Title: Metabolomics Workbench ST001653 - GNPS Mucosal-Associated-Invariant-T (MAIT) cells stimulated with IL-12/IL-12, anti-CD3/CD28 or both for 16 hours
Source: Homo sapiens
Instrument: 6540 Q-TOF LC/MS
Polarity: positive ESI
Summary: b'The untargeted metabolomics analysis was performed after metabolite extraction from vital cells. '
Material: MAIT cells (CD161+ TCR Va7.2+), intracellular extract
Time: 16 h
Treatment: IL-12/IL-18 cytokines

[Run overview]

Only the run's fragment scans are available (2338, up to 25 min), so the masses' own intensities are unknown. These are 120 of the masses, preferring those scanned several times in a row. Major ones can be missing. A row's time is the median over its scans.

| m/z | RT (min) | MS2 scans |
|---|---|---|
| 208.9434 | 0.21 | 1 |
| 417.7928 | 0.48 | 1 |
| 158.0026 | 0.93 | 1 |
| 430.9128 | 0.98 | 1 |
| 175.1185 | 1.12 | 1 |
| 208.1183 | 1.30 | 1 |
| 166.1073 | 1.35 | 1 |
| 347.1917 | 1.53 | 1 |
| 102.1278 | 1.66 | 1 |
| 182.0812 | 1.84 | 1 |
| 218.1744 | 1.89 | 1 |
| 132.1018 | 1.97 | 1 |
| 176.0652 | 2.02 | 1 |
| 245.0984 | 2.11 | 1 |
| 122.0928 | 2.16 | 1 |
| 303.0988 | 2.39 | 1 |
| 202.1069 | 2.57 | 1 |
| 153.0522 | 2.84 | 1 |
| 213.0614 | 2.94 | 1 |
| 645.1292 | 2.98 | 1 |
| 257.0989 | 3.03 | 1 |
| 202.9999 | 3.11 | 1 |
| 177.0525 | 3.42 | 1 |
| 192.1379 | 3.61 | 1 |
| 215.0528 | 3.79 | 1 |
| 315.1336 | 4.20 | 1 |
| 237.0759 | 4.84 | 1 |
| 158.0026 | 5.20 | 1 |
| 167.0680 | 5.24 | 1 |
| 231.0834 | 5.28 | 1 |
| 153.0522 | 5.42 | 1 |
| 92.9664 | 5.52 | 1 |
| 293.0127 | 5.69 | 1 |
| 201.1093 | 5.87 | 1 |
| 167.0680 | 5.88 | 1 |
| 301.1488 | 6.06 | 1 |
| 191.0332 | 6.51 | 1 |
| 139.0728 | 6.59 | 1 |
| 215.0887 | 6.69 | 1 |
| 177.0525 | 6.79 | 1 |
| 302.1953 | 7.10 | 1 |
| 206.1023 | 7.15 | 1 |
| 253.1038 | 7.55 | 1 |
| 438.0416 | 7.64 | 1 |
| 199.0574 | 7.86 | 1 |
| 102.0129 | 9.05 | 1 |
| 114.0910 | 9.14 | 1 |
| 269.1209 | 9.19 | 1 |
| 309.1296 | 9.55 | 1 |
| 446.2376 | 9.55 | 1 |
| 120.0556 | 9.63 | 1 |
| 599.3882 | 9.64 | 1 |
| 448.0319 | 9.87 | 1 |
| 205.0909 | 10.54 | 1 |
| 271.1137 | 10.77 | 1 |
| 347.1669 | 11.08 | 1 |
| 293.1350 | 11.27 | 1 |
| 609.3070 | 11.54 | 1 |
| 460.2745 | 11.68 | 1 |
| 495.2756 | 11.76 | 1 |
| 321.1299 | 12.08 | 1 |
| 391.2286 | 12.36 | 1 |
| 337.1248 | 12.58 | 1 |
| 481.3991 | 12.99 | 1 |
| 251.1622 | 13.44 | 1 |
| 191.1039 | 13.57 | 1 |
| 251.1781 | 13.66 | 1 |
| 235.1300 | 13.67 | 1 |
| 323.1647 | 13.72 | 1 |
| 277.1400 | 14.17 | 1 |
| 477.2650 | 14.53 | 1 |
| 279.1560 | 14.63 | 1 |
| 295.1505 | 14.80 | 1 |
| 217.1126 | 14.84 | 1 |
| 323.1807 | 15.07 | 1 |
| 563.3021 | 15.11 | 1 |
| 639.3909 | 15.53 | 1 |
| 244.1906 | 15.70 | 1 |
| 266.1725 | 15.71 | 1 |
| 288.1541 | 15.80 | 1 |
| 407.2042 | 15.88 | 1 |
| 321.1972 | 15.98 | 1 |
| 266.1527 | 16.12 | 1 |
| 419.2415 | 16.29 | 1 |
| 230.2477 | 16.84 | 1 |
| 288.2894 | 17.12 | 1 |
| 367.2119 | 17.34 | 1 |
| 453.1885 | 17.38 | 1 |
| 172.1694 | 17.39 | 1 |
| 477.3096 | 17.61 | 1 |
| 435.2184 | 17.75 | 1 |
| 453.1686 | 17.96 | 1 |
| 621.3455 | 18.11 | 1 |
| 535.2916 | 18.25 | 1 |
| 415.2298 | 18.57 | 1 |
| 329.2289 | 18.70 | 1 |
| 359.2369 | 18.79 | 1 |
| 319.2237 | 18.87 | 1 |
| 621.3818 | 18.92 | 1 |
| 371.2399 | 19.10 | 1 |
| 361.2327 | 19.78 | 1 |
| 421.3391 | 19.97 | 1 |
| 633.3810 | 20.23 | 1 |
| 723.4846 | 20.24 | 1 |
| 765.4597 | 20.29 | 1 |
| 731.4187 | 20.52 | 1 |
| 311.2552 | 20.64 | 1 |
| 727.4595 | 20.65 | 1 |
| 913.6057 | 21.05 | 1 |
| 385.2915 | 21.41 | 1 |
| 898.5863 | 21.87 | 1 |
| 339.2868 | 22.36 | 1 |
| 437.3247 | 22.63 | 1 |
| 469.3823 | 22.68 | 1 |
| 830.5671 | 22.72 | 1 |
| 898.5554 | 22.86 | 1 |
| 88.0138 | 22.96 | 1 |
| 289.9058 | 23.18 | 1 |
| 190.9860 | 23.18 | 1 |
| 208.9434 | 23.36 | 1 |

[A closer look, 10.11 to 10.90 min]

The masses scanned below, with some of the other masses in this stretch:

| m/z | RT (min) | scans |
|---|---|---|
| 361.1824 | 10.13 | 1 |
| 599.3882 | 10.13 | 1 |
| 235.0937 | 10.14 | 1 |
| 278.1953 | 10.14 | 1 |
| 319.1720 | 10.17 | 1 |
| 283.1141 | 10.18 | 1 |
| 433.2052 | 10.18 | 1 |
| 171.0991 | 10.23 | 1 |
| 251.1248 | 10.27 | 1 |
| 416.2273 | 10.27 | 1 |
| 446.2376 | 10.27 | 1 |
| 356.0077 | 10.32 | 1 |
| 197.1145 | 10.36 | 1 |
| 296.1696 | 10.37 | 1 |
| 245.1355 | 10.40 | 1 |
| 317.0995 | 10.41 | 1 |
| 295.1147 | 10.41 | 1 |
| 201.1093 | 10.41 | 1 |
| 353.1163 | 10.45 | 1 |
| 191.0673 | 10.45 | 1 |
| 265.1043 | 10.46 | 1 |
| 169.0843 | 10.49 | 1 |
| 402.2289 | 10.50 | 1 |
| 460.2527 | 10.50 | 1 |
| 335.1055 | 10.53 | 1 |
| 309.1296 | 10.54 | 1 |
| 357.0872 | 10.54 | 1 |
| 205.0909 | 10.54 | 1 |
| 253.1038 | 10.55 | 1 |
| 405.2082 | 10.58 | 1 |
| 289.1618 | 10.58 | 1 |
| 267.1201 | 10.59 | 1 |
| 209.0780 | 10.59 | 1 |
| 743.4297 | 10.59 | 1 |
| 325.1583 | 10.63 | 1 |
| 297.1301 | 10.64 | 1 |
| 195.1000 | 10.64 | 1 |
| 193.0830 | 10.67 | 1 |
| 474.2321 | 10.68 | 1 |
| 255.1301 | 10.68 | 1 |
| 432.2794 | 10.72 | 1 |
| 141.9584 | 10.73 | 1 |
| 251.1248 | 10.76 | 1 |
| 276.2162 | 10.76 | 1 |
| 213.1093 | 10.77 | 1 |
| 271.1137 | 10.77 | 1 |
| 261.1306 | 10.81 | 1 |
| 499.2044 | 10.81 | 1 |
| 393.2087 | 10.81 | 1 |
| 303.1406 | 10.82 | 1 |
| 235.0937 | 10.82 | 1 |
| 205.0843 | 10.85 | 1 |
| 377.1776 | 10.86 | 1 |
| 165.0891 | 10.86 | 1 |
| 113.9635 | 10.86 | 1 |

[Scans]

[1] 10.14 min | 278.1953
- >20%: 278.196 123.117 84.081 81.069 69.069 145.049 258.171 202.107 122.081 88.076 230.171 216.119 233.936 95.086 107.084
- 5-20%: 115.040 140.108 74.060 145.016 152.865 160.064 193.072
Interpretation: Ranked ion formulas (unconfirmed): C13H28NO5+, score 0.70. If C13H28NO5+: assigned product ions: 145.049 C6H9O4+, 123.117 C9H15+, 107.084 C8H11+, 95.086 C7H11+, 81.069 C6H9+, 69.069 C5H9+.

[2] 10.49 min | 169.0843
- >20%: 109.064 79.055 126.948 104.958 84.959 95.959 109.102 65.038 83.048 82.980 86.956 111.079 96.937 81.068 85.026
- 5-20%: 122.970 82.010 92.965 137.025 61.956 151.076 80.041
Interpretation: Mass differences fit C2H4O2 to 109.064.

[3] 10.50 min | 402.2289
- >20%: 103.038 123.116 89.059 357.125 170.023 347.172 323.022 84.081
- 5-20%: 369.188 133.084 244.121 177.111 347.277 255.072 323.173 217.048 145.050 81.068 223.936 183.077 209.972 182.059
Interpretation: Unknown.

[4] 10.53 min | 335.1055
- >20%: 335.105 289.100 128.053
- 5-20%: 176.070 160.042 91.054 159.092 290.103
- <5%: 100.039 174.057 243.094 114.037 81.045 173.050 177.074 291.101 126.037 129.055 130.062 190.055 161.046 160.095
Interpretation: Level 3: C16H18N2O4S | [M+H]+ | Penicillin G or isomer | CC1(C)SC2C(NC(=O)Cc3ccccc3)C(=O)N2C1C(=O)O.
Assigned peaks:
- 335.105 C16H19N2O4S+ precursor
- 289.100 C15H17N2O2S+ loss of CH2O2
- 243.094 C14H15N2S+ loss of C2H4O4
- 176.070 C10H10NO2+
- 160.042 C6H10NO2S+
- 159.092 C10H11N2+
- 128.053 C6H10NS+
- 100.039 C4H6NO2+

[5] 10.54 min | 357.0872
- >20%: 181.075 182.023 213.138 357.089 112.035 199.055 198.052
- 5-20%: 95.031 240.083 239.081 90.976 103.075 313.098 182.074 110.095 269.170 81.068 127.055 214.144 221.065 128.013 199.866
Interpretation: Appears at about the same time as scan 4, and together they fit one molecule, C16H18N2O4S, as [M+H]+ there and [M+Na]+ here. So this ion is probably C16H18N2NaO4S+.
Assigned peaks:
- 357.089 C16H18N2NaO4S+ precursor
- 313.098 C15H18N2NaO2S+ loss of CO2
- 240.083 C15H14NS+
- 213.138 C14H17N2+
- 199.055 C11H12NaS+
- 198.052 C10H9NNaO2+
- 127.055 C5H12NaS+
- 103.075 C5H11O2+

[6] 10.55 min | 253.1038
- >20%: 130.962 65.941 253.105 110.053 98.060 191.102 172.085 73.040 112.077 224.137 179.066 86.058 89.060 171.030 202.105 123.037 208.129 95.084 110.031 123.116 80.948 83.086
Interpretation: Mass differences fit C6H12O6 to 73.040.

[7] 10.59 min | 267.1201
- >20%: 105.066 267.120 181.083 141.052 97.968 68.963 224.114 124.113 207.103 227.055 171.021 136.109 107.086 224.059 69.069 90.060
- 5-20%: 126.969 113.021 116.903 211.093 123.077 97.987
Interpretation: Mass differences fit HNCO to 224.114, C6H10O5 to 105.066.

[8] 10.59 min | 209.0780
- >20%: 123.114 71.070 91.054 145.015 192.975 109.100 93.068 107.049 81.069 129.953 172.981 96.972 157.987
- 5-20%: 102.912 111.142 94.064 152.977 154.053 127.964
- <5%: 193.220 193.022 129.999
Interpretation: Unassigned.

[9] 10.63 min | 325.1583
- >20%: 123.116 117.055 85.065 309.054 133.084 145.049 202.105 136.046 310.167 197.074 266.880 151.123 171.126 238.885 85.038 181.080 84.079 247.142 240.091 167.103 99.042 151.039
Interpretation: No confident match or formula.

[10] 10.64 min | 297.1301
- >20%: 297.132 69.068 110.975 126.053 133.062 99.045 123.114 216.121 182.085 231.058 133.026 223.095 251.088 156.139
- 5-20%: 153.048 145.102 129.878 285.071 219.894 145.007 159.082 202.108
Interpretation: Mass differences fit C2H6O to 251.088.

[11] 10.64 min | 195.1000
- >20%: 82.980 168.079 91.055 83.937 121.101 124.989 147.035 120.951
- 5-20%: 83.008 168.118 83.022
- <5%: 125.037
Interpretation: Best ion formula, uncertain: C9H16NaO3+. A better scan would help confirm this. Much of the strong signal is not assigned to this ion.

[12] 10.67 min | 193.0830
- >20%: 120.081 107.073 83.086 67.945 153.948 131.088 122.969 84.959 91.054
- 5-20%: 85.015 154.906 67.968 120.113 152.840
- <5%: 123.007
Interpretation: Not annotated.

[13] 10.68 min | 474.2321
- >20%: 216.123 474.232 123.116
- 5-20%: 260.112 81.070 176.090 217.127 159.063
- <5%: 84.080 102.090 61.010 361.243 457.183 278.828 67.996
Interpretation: Best ion formula, uncertain: C22H36NO10+. (p = 0.50).
Assigned peaks:
- 474.232 C22H36NO10+ precursor
- 260.112 C11H18NO6+
- 216.123 C10H18NO4+
- 123.116 C9H15+
- 102.090 C5H12NO+
- 84.080 C5H10N+
- 81.070 C6H9+

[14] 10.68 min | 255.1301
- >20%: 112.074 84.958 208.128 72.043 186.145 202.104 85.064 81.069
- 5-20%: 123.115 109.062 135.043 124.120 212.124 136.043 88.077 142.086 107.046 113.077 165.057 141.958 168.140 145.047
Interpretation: Mass differences fit HNCO to 212.124.

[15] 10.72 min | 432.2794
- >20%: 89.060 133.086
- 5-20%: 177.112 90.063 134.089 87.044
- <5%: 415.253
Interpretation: [M+NH4]+ of C18H38O10, probably Nonaethylene glycol, OCCOCCOCCOCCOCCOCCOCCOCCOCCO. (p = 0.87). Likely class: Organooxygen compounds.
Chance of each structure for C18H38O10 [M+NH4]+:
- Nonaethylene glycol, OCCOCCOCCOCCOCCOCCOCCOCCOCCO 87%
- something else 13%
Assigned peaks:
- 415.253 C18H39O10+ loss of NH3
- 177.112 C8H17O4+ from *CCOCCOCCOCCO
- 133.086 C6H13O3+ from *CCOCCOCCO
- 89.060 C4H9O2+ from *CCOCCO
- 87.044 C4H7O2+

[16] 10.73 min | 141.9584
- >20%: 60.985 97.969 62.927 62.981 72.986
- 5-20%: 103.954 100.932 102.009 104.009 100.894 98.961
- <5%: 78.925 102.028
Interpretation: Likely inorganic or metal-containing ion. (p = 0.80)

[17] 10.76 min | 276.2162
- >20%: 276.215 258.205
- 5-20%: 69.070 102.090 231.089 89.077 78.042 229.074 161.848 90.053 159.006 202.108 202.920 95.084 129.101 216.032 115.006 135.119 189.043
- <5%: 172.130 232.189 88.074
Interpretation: Best ion formula, uncertain: C14H30NO4+.

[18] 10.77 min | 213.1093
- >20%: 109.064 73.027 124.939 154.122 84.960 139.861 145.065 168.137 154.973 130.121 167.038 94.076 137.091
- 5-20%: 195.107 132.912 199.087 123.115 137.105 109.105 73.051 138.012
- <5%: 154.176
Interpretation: Best ion formula, uncertain: C9H18NaO4+. This ion alone may not settle the call. Much of the strong signal is not assigned to this ion.

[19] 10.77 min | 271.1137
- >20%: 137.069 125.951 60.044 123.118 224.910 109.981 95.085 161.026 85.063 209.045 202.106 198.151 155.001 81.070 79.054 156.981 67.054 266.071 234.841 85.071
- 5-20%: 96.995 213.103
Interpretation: Not annotated.

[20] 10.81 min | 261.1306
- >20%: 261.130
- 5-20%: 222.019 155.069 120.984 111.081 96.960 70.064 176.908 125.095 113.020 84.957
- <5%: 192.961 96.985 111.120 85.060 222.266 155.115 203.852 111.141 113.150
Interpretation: No confident match or formula.

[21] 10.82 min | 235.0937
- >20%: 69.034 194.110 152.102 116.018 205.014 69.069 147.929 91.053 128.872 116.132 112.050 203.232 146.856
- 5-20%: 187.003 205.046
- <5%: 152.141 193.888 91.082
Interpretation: Unassigned.

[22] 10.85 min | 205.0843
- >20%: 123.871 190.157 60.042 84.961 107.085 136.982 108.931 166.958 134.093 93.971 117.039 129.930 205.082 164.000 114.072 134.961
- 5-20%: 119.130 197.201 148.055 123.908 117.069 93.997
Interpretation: No confident match or formula.

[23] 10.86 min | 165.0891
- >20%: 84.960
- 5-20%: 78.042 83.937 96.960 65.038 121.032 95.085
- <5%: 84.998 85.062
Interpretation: No annotation.

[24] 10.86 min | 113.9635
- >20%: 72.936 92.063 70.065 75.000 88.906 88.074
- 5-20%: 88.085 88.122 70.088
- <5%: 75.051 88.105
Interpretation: Likely inorganic or metal-containing ion. A better scan would help confirm this. (p = 0.76)

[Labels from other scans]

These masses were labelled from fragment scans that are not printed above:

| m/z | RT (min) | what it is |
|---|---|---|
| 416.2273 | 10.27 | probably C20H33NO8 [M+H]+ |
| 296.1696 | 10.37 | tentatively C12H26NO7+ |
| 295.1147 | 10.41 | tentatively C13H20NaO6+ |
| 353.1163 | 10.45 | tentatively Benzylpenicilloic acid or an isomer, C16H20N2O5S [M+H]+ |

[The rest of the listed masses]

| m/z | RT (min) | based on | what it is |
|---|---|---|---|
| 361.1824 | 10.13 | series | probably a PEG-type polymer or detergent, one of a series 44.026 Da apart in neutral mass |
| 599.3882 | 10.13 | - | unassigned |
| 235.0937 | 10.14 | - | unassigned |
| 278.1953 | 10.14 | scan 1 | unassigned |
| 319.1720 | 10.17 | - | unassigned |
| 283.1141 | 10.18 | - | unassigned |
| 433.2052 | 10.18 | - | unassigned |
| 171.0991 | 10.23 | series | probably a PEG-type polymer or detergent, one of a series 44.026 Da apart in neutral mass |
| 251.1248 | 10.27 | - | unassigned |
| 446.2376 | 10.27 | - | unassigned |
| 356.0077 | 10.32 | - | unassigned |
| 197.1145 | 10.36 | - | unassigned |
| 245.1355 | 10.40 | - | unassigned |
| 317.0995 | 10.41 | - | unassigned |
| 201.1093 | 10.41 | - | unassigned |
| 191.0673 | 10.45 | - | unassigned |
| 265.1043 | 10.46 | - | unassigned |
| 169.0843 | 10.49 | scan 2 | unassigned |
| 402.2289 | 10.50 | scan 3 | unassigned |
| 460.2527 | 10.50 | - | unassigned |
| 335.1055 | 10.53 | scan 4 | tentatively Penicillin G or an isomer, C16H18N2O4S [M+H]+ |
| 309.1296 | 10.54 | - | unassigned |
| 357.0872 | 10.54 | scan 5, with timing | probably [M+Na]+ of the molecule that gives 335.1055 (tentatively Penicillin G or an isomer) |
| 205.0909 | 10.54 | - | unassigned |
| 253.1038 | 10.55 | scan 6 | unassigned |
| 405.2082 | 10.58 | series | probably a PEG-type polymer or detergent, one of a series 44.026 Da apart in neutral mass |
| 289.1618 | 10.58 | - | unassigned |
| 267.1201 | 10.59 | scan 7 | unassigned |
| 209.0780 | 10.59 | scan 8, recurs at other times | unassigned (perhaps background, or a peak's tail) |
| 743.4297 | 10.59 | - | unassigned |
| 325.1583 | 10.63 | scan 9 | unassigned |
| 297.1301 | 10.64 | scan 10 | unassigned |
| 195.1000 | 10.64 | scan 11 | tentatively C9H16NaO3+ (the spectrum may be mixed) |
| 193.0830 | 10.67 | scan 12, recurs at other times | unassigned (perhaps background, or a peak's tail) |
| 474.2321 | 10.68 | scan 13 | tentatively C22H36NO10+ |
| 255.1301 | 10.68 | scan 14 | unassigned |
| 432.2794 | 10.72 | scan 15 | likely Nonaethylene glycol, C18H38O10 [M+NH4]+, usually a lab contaminant |
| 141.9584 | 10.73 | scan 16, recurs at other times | probably an inorganic or metal-containing ion (perhaps background, or a peak's tail) |
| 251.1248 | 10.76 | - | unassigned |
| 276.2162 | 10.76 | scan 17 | tentatively C14H30NO4+ |
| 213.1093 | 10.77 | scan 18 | tentatively C9H18NaO4+ (the spectrum may be mixed) |
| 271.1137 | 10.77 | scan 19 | unassigned |
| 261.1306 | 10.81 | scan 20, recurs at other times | unassigned (perhaps background, or a peak's tail) |
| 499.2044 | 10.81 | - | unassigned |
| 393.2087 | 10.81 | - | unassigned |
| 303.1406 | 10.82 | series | probably a PEG-type polymer or detergent, one of a series 44.026 Da apart in neutral mass |
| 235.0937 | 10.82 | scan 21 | unassigned |
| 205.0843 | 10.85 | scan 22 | unassigned |
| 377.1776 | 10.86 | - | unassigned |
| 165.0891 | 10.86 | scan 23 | unassigned |
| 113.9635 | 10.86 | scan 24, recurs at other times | probably an inorganic or metal-containing ion (perhaps background, or a peak's tail) |

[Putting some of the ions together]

- At 10.53 min, 2 masses probably come from one molecule, tentatively Penicillin G or an isomer (C16H18N2O4S): 335.1055 [M+H]+ and 357.0872 [M+Na]+.